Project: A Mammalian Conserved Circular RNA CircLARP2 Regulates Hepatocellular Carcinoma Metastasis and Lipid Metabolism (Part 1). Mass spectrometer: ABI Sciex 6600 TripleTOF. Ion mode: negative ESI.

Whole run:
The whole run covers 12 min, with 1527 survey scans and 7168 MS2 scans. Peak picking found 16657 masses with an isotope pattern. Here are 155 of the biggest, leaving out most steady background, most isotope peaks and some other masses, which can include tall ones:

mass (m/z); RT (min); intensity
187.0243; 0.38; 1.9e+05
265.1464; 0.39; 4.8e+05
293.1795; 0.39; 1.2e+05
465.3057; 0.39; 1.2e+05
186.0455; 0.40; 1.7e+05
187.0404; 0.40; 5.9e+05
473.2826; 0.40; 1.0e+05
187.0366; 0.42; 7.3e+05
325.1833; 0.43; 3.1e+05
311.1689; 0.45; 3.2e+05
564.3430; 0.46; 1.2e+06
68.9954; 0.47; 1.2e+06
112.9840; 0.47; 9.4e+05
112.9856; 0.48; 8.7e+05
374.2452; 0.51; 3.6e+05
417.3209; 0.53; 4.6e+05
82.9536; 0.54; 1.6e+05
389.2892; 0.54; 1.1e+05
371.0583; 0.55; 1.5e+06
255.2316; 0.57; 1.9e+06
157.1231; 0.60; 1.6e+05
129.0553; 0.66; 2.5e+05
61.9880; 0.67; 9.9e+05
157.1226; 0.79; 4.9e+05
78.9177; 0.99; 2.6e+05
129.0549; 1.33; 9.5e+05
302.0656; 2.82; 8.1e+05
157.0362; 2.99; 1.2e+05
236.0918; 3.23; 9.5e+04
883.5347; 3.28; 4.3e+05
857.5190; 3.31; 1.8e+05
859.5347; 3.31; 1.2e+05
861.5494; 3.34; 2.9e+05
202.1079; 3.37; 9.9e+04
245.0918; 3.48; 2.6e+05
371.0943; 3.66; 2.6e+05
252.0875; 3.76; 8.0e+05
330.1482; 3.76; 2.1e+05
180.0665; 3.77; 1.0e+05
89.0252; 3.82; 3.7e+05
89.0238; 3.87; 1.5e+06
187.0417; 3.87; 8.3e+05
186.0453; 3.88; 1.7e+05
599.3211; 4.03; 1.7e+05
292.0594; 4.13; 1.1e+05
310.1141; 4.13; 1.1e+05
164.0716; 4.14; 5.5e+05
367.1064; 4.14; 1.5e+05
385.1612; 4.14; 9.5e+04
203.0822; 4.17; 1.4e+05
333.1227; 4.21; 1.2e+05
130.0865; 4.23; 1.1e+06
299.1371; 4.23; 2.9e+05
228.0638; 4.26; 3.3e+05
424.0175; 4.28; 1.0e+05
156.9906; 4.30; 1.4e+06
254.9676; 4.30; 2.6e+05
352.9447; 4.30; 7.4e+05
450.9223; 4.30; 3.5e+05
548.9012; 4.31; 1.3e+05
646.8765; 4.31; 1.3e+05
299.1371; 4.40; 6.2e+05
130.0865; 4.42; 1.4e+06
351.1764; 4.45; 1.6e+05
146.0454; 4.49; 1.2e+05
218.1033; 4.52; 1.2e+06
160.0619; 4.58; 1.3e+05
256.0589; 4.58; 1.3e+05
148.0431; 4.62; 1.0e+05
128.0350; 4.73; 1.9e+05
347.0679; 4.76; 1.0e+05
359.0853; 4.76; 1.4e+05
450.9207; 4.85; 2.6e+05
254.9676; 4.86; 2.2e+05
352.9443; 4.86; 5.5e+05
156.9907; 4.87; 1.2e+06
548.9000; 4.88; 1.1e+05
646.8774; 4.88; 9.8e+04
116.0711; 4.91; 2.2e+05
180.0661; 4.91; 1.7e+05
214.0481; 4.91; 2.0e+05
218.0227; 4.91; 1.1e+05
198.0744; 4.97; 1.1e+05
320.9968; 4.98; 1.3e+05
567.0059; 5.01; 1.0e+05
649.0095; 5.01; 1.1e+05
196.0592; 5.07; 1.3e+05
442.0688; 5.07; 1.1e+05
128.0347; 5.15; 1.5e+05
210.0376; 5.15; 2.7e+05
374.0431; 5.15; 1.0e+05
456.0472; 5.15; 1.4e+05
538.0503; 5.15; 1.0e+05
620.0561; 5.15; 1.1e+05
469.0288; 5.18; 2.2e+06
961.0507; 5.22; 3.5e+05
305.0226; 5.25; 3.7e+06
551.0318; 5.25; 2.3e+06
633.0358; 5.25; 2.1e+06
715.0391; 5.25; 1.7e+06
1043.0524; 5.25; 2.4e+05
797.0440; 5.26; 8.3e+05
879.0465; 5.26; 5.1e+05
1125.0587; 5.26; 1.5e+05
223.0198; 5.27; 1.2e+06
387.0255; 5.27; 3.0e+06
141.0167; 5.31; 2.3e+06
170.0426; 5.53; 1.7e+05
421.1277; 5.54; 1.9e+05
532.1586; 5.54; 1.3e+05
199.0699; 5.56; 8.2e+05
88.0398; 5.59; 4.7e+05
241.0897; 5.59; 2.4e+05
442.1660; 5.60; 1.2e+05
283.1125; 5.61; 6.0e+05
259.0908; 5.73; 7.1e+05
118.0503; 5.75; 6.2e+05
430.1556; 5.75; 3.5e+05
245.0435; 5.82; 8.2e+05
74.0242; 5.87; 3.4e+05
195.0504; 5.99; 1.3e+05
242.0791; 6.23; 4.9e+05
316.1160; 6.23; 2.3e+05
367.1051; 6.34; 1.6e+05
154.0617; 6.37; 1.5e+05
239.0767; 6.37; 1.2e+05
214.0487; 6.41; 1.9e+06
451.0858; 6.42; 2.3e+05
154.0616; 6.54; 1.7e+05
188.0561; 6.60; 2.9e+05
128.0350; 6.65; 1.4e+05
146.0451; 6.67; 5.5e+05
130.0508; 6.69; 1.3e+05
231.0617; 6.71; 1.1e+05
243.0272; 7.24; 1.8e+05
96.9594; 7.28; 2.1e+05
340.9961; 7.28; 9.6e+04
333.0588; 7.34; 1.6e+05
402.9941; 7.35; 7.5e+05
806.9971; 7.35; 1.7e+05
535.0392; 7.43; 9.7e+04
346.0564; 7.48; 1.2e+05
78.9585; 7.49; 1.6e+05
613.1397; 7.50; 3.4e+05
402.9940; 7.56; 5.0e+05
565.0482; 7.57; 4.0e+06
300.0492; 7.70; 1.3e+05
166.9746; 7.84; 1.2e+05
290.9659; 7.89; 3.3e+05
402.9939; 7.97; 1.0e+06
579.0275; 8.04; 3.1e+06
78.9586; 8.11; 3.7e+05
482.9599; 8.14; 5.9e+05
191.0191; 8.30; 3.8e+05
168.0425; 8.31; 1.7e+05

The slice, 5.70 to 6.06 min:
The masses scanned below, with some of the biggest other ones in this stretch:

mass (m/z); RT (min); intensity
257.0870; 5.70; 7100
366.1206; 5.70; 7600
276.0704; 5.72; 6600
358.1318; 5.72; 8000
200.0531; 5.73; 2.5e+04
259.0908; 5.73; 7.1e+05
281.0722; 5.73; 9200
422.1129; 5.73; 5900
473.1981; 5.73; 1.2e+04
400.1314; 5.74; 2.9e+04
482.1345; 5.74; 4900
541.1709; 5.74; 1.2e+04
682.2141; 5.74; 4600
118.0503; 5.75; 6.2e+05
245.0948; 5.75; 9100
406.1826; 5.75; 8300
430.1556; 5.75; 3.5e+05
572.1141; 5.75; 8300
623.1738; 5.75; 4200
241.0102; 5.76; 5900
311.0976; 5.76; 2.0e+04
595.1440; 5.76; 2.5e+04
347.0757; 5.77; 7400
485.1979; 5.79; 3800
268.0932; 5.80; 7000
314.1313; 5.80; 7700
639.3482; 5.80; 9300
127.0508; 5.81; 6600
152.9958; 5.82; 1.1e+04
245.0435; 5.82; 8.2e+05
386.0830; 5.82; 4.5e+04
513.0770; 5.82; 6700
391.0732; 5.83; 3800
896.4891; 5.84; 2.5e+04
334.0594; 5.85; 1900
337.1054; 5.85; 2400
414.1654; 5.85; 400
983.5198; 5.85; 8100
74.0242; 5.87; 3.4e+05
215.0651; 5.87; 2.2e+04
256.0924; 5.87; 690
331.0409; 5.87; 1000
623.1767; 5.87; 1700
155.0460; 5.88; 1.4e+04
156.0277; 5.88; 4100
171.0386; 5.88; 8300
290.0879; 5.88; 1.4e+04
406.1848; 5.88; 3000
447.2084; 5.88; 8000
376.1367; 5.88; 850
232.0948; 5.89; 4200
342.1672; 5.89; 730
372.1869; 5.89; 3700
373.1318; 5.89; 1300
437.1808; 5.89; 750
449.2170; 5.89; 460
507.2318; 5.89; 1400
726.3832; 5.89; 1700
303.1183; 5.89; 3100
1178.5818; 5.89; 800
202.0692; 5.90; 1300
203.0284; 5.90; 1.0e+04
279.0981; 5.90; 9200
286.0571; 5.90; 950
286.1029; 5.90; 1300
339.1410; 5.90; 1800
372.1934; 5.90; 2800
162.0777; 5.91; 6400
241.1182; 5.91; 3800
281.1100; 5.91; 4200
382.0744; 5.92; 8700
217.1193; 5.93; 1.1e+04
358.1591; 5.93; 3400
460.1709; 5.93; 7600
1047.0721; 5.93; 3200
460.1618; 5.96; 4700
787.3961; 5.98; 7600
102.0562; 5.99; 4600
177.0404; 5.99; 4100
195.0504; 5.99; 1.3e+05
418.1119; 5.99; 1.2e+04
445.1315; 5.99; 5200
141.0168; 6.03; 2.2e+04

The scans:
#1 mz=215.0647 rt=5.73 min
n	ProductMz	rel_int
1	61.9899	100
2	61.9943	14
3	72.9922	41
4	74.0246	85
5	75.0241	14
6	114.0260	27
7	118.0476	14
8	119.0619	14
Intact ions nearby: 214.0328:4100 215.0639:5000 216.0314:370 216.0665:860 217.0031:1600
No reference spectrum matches. Formula: undetermined. Small ions: 74.0246 C2H4NO2-, 72.9922 C2HO3-. Commonly read as 74.0246 (glycinate), though other structures fit.

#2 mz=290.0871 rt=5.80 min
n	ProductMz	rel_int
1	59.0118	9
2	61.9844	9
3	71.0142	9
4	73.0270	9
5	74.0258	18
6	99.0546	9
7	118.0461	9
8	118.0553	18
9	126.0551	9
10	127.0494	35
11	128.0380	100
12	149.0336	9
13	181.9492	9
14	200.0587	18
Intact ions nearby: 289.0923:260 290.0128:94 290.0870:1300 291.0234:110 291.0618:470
Best ion formula, uncertain: C11H16NO8-. A better scan would help confirm this. Some main peaks are unassigned, so the spectrum may be mixed.

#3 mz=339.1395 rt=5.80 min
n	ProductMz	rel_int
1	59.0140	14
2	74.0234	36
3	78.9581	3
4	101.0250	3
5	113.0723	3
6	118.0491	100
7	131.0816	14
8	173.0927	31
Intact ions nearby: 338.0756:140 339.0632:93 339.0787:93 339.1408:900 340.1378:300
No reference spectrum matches. Formula: undetermined. Small ions: 131.0816 C5H11N2O2-, 74.0234 C2H4NO2-, 59.0140 C2H3O2-. Commonly read as 74.0234 (glycinate), though other structures fit.

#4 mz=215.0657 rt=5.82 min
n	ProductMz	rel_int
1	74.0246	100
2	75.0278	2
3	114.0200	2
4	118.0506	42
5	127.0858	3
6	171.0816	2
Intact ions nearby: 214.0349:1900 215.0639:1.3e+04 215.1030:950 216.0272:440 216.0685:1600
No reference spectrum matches. Ranked ion formulas (unconfirmed): C8H11N2O5- 0.14. Small ions: 118.0506 C4H8NO3-, 74.0246 C2H4NO2-. Commonly read as 74.0246 (glycinate), though other structures fit.

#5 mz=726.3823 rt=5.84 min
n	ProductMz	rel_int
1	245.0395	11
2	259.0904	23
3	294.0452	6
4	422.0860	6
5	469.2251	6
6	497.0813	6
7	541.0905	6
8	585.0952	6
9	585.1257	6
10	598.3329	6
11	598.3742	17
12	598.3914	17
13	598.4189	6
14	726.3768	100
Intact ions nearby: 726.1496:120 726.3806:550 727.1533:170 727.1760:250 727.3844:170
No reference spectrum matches. Ranked ion formulas (unconfirmed): C33H61NO14P- 0.43.

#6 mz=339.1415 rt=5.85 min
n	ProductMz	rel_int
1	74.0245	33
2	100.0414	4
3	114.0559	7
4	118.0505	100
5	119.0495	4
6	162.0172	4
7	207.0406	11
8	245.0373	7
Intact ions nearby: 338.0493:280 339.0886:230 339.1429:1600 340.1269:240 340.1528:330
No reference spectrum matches. Ranked ion formulas (unconfirmed): C12H23N2O9- 0.31. Small ions: 118.0505 C4H8NO3-, 114.0559 C5H8NO2-, 74.0245 C2H4NO2-. Commonly read as 74.0245 (glycinate), though other structures fit.

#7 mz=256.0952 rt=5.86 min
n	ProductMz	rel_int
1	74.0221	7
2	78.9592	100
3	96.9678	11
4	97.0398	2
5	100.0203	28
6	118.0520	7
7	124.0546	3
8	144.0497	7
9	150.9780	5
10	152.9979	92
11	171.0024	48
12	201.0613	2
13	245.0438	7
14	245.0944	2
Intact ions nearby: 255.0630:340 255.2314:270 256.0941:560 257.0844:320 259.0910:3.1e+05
Likely formula C8H20NO6P ([M-H]-, ion C8H19NO6P-).

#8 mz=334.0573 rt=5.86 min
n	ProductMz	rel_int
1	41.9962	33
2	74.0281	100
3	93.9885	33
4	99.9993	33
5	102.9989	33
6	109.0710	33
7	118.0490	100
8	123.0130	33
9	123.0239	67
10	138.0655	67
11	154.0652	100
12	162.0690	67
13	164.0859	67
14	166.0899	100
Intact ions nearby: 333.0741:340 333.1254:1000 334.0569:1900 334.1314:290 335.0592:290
Likely formula C9H14N5O7P ([M-H]-, ion C9H13N5O7P-). A better scan would help confirm this. Estimated probability 0.71.
Chance of each structure for C9H14N5O7P [M-H]-: Nc1nc2c(ncn2COC(CO)COP(=O)(O)O)c(=O)[nH]1 6%; Nc1nc2c(ncn2COCC(O)COP(=O)(O)O)c(=O)[nH]1 (in silico) 5%; dihydroneopterin phosphate, Nc1nc(=O)c2c([nH]1)NCC(C(O)C(O)COP(=O)(O)O)=N2 4%; not listed 85%

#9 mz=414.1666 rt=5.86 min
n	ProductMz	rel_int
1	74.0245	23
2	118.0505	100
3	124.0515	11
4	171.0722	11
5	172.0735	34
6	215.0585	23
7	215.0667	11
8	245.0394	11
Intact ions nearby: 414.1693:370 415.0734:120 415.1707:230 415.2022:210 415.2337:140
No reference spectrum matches. Formula: undetermined. Small ions: 118.0505 C4H8NO3-, 74.0245 C2H4NO2-. Commonly read as 74.0245 (glycinate), though other structures fit. The spectrum may be mixed.

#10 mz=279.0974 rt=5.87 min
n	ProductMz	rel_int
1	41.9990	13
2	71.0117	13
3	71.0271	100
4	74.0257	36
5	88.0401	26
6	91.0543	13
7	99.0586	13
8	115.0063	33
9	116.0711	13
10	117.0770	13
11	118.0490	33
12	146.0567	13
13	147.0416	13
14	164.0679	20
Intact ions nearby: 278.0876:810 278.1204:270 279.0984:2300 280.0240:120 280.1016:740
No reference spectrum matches. Formula: undetermined. Small ions: 116.0711 C5H10NO2-, 88.0401 C3H6NO2-, 74.0257 C2H4NO2-. Commonly read as 74.0257 (glycinate), though other structures fit.

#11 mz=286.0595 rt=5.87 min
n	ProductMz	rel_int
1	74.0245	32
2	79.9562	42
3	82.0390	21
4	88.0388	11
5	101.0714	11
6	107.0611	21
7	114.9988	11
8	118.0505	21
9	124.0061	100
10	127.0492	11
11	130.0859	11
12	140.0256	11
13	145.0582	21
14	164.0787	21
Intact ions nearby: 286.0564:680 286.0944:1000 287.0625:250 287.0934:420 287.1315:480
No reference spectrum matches. Formula: undetermined. Precursor loses C6H10O5 to 124.0061. Small ions: 118.0505 C4H8NO3-, 101.0714 C4H9N2O-, 74.0245 C2H4NO2-. Commonly read as 74.0245 (glycinate), though other structures fit.

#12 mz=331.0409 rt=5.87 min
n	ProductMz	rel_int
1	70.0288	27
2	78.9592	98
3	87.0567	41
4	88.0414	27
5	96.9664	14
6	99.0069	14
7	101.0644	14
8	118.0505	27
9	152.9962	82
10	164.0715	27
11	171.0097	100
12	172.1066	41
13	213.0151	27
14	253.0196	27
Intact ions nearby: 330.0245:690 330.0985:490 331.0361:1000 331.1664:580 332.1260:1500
Best ion formula, uncertain: C9H16O11P-. A better scan would help confirm this. Some main peaks are unassigned, so the spectrum may be mixed.

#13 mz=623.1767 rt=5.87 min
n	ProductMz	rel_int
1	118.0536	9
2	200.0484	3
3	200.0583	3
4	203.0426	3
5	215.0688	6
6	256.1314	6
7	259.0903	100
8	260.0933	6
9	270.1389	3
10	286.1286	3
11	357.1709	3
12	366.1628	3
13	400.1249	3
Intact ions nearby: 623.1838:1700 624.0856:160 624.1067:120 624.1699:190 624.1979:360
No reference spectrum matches. Ranked ion formulas (unconfirmed): C24H35N2O15S- 0.16.

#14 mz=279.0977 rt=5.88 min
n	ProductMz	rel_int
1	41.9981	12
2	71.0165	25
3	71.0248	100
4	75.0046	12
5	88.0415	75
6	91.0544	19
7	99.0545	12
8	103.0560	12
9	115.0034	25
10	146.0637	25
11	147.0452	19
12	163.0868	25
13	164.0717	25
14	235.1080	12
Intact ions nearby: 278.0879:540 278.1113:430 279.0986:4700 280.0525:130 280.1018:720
Composition C13H15N2O5-; not identified further. Estimated probability 1.00. Likely class: Carboxylic acids and derivatives.
Peak formulas, by exact mass: 41.9981: CNO-; 71.0248: C2H3N2O-; 88.0415: C3H6NO2-; 91.0544: C7H7-; 103.0560: C8H7-; 115.0034: C4H3O4-; 147.0452: C9H7O2-; 163.0868: C9H11N2O-; 164.0717: C9H10NO2-; 235.1080: C12H15N2O3- (CO2 lost)

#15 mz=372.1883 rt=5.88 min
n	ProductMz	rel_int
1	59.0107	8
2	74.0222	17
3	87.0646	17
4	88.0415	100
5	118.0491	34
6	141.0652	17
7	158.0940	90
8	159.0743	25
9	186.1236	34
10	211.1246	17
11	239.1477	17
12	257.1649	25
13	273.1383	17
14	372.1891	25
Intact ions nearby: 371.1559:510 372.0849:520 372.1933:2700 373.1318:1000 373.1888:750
Likely formula C15H27N5O6 ([M-H]-, ion C15H26N5O6-). A better scan would help confirm this. Estimated probability 0.71.
Peak formulas, by exact mass: 88.0415: C3H6NO2-; 158.0940: C6H12N3O2-; 186.1236: C8H16N3O2-; 211.1246: C14H15N2-; 372.1891: precursor
Chance of each structure for C15H27N5O6 [M-H]-: CC(N)C(=O)NC(C)C(=O)NC(C)C(=O)NC(C)C(=O)NC(C)C(=O)O 31%; not listed 69%

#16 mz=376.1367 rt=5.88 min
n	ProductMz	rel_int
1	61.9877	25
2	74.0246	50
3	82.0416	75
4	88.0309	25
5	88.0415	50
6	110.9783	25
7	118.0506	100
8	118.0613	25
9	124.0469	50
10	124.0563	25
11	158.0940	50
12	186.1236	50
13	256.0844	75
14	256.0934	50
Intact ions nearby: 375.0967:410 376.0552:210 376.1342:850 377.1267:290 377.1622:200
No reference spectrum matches. Formula: undetermined. Small ions: 118.0506 C4H8NO3-, 88.0415 C3H6NO2-, 74.0246 C2H4NO2-. Commonly read as 74.0246 (glycinate), though other structures fit.

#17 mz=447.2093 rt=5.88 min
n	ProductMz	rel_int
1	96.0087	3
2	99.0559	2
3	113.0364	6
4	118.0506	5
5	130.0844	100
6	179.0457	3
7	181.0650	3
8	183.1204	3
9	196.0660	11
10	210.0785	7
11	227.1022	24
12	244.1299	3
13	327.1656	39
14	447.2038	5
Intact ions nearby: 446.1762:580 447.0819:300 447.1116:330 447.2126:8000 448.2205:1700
Likely formula C18H32N4O9 ([M-H]-, ion C18H31N4O9-). Estimated probability 0.95.
Peak formulas, by exact mass: 113.0364: C4H5N2O2-; 118.0506: C4H8NO3-; 210.0785: C10H12NO4-; 227.1022: C10H15N2O4-; 447.2038: precursor
Chance of each structure for C18H32N4O9 [M-H]-: CC(=O)NC1C(NC(=O)CC(N)C(=O)NC(CC(C)C)C(=O)O)OC(CO)C(O)C1O (in silico) 9%; CCC(C)C(NC(=O)C(N)CC(=O)NC1OC(CO)C(O)C(O)C1NC(C)=O)C(=O)O (in silico) 4%; not listed 87%

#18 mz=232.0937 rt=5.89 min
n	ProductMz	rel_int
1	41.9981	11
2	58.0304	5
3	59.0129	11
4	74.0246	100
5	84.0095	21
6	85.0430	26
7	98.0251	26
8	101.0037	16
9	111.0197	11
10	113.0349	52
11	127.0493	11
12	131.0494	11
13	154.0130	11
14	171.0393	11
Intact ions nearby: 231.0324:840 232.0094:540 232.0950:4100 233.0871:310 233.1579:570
Best ion formula, uncertain: C8H14N3O5-. Estimated probability 0.51.
Peak formulas, by exact mass: 41.9981: CNO-; 58.0304: C2H4NO-; 59.0129: C2H3O2-; 74.0246: C2H4NO2-; 84.0095: C3H2NO2-; 98.0251: C4H4NO2-; 111.0197: C4H3N2O2-; 113.0349: C4H5N2O2-; 154.0130: C6H4NO4-
Chance of each structure for C8H15N3O5 [M-H]-: Asn-Thr, CC(O)C(NC(=O)C(N)CC(N)=O)C(=O)O 10%; not listed 90%

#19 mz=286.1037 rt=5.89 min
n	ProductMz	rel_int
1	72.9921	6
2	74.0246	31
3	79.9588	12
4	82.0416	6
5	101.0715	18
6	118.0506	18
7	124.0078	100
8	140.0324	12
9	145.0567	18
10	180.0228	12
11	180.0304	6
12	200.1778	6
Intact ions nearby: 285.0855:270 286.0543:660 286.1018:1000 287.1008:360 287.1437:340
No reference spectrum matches. Formula: undetermined. Small ions: 118.0506 C4H8NO3-, 101.0715 C4H9N2O-, 74.0246 C2H4NO2-, 72.9921 C2HO3-. Commonly read as 74.0246 (glycinate), though other structures fit. The spectrum may be mixed.

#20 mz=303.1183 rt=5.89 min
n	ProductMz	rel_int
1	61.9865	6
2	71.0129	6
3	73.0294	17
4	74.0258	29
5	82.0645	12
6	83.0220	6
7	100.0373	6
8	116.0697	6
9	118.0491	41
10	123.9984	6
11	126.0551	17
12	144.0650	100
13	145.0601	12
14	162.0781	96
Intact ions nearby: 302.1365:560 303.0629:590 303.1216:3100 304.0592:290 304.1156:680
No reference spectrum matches. Formula: undetermined. Small ions: 74.0258 C2H4NO2-, 73.0294 C3H5O2-, 71.0129 C3H3O2-. Commonly read as 74.0258 (glycinate), though other structures fit.

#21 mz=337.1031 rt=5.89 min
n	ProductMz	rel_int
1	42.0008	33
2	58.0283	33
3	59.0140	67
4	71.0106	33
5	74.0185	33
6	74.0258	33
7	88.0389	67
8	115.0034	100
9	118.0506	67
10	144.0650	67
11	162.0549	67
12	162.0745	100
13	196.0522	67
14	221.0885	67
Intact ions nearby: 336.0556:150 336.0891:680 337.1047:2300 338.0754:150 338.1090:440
Best ion formula, uncertain: C15H17N2O7-. A better scan would help confirm this. Estimated probability 0.69.
Peak formulas, by exact mass: 59.0140: C2H3O2-; 74.0258: C2H4NO2-; 88.0389: C3H6NO2-; 115.0034: C4H3O4-; 118.0506: C4H8NO3-; 144.0650: C6H10NO3-; 162.0549: C9H8NO2-
Chance of each structure for C15H18N2O7 [M-H]-: CC(=O)NC(Cc1ccc(O)cc1)C(=O)NC(CC(=O)O)C(=O)O (in silico) 6%; CC(NC(=O)OCc1ccccc1)C(=O)NC(CC(=O)O)C(=O)O 6%; not listed 88%

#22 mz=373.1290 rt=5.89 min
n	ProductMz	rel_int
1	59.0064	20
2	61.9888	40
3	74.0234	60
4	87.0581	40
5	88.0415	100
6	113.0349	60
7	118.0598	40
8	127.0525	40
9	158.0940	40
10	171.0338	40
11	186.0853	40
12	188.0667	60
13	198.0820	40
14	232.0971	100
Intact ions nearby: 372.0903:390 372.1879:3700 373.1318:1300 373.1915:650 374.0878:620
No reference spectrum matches. Formula: undetermined. Small ions: 113.0349 C4H5N2O2-, 88.0415 C3H6NO2-, 74.0234 C2H4NO2-. Commonly read as 74.0234 (glycinate), though other structures fit.

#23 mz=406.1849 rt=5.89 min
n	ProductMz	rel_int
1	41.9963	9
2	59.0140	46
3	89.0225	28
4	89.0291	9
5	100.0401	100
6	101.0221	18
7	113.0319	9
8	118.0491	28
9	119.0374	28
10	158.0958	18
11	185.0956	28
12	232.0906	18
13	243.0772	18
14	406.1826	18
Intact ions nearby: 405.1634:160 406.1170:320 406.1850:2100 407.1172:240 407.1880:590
Likely formula C16H29N3O9 ([M-H]-, ion C16H28N3O9-). A better scan would help confirm this. Estimated probability 0.81.
Peak formulas, by exact mass: 59.0140: C2H3O2-; 100.0401: C4H6NO2-; 243.0772: C13H11N2O3-; 406.1826: precursor

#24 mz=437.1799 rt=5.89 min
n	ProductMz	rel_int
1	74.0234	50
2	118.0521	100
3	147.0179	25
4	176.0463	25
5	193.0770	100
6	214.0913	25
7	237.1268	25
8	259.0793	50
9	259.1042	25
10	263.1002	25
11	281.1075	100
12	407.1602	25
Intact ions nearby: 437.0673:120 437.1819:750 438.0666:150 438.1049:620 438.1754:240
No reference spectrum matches. Formula: undetermined. Small ions: 74.0234 C2H4NO2-. Commonly read as 74.0234 (glycinate), though other structures fit.

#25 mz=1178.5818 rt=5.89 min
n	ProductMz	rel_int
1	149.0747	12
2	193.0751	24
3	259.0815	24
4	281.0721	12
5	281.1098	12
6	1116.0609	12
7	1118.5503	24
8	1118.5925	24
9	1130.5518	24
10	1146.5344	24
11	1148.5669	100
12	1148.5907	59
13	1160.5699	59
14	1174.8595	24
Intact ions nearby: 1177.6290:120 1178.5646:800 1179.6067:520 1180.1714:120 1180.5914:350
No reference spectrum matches. Formula: undetermined. Precursor loses H2O to 1160.5699, CH2O to 1148.5669.

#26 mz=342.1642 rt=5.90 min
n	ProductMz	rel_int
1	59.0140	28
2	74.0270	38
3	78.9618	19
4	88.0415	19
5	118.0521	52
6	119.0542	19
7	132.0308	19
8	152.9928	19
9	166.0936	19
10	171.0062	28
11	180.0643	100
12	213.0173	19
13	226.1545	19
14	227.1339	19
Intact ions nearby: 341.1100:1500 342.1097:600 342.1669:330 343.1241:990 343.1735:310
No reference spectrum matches. Formula: undetermined. Small ions: 88.0415 C3H6NO2-, 59.0140 C2H3O2-. The spectrum may be mixed.

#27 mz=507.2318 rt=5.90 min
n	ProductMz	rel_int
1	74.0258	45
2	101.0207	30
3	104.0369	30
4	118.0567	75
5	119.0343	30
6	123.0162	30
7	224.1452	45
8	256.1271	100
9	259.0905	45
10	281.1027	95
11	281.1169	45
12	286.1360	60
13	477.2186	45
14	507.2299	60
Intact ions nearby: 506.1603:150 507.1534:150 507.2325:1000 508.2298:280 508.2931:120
Comes out with scan 17, and together they fit one molecule, C18H32N4O9, as [M-H]- there and [M+CH3COO]- here. That would make the ion C20H35N4O11-.
Peak formulas, by exact mass: 74.0258: C2H4NO2-; 119.0343: C4H7O4-; 224.1452: C16H18N-; 281.1027: C14H17O6-; 281.1169: C18H17O3-; 477.2186: C19H33N4O10- (CH2O lost); 507.2299: precursor

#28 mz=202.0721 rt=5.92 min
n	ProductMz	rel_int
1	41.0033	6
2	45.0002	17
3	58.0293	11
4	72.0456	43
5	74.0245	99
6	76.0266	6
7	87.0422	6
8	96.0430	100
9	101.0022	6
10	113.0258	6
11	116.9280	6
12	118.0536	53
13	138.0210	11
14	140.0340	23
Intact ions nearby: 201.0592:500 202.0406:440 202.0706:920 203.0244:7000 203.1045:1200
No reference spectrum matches. Formula: undetermined. Small ions: 74.0245 C2H4NO2-, 72.0456 C3H6NO-, 58.0293 C2H4NO-, 41.0033 C2HO-. Commonly read as 74.0245 (glycinate), though other structures fit. The spectrum may be mixed.

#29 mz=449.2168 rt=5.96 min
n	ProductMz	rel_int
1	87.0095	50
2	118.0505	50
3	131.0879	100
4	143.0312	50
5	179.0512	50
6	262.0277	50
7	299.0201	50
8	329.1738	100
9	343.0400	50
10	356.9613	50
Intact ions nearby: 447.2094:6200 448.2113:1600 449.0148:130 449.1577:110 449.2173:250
Likely formula C18H32N4O9 ([M-H]-, ion C18H31N4O9-). The selected precursor is its M+2 isotope peak. Estimated probability 0.81. The spectrum may be mixed.

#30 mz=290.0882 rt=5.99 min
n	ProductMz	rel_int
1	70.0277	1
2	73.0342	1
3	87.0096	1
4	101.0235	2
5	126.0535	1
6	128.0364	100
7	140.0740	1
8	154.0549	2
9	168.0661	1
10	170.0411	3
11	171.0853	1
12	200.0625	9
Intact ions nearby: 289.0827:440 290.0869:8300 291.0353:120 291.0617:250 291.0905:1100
Likely formula C11H17NO8 ([M-H]-, ion C11H16NO8-). Estimated probability 0.98. Likely class: Carboxylic acids and derivatives.
Peak formulas, by exact mass: 128.0364: C5H6NO3-

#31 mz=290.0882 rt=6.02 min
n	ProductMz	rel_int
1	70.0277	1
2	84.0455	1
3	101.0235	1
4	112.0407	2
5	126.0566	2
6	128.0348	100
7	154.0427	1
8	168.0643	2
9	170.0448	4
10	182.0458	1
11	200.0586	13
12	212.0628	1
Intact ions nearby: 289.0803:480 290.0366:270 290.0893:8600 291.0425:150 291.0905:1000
Likely formula C11H17NO8 ([M-H]-, ion C11H16NO8-). Estimated probability 0.99. Likely class: Carboxylic acids and derivatives.
Peak formulas, by exact mass: 128.0348: C5H6NO3-

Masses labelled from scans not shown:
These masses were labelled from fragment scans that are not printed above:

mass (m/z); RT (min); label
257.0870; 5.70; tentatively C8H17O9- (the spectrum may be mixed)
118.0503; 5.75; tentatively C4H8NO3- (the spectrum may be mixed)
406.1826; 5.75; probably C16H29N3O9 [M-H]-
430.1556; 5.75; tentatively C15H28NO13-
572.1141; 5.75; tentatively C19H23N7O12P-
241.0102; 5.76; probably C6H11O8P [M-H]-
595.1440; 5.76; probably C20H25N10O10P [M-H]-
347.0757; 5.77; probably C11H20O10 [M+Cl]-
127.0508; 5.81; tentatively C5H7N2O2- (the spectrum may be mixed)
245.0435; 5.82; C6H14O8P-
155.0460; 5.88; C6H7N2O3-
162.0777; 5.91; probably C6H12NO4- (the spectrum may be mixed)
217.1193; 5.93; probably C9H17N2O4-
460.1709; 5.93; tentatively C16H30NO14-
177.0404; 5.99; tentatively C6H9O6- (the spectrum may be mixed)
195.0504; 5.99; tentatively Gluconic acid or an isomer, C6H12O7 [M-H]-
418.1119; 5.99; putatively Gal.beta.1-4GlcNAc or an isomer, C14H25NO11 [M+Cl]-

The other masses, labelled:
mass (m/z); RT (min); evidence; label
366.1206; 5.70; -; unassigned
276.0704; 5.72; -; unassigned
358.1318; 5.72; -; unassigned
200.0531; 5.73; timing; probably [M-H+CH3COONa]- of the molecule that gives 118.0503 (tentatively C4H9NO3)
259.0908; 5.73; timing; probably [2M+Na-2H]- of the molecule that gives 118.0503 (tentatively C4H9NO3)
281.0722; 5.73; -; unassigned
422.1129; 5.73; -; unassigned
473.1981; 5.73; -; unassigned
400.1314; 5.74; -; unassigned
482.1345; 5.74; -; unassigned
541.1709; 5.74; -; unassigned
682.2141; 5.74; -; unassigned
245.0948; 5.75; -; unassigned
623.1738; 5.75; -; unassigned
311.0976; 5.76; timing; probably [M-H]- of the molecule that gives 347.0757 (C11H20O10)
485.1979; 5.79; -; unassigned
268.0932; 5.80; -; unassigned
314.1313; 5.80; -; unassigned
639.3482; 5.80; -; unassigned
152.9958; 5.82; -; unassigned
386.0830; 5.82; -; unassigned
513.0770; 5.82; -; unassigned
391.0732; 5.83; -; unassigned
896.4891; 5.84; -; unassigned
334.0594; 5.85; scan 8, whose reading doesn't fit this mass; unassigned
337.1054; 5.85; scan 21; tentatively C15H17N2O7-
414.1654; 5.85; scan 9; unassigned
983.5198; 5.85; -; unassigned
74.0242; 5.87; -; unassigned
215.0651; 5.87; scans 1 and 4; unassigned
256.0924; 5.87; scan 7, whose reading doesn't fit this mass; unassigned
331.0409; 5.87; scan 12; tentatively C9H16O11P- (the spectrum may be mixed)
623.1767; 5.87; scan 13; unassigned
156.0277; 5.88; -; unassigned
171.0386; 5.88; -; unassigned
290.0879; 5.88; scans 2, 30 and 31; probably C11H17NO8 [M-H]-
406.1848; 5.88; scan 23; probably C16H29N3O9 [M-H]-
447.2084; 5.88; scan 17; probably C18H32N4O9 [M-H]-
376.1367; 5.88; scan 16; unassigned
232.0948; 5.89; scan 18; tentatively C8H14N3O5-
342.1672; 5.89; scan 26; unassigned
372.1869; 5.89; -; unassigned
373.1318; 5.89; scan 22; unassigned
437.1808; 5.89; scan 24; unassigned
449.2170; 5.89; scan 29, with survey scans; probably an isotope peak of 447.2084
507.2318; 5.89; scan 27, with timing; probably [M+CH3COO]- of the molecule that gives 447.2084 (C18H32N4O9)
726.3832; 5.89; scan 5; unassigned
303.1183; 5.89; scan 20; unassigned
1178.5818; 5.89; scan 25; unassigned
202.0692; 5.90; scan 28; unassigned
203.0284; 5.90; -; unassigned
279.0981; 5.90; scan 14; C13H15N2O5-
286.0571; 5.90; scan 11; unassigned
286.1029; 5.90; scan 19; unassigned
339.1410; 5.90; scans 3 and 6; unassigned
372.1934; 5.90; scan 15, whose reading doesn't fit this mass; unassigned
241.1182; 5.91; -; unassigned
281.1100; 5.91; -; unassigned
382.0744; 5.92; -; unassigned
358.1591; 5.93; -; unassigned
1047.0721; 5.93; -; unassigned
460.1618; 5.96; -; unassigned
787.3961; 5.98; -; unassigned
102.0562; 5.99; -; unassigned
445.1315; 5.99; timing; probably [M+NO3]- of the molecule that gives 418.1119 (putatively Gal.beta.1-4GlcNAc or an isomer)
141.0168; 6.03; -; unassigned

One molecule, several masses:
- At 5.75 min, 3 masses probably come from one molecule, C4H9NO3: 118.0503 [M-H]-, 200.0531 [M-H+CH3COONa]- and 259.0908 [2M+Na-2H]-.
- At 5.77 min, 2 masses probably come from one molecule, C11H20O10: 347.0757 [M+Cl]- and 311.0976 [M-H]-.
- At 5.88 min, 2 masses probably come from one molecule, C18H32N4O9: 447.2084 [M-H]- and 507.2318 [M+CH3COO]-.
- At 5.99 min, 2 masses probably come from one molecule, putatively Gal.beta.1-4GlcNAc or an isomer (C14H25NO11): 418.1119 [M+Cl]- and 445.1315 [M+NO3]-.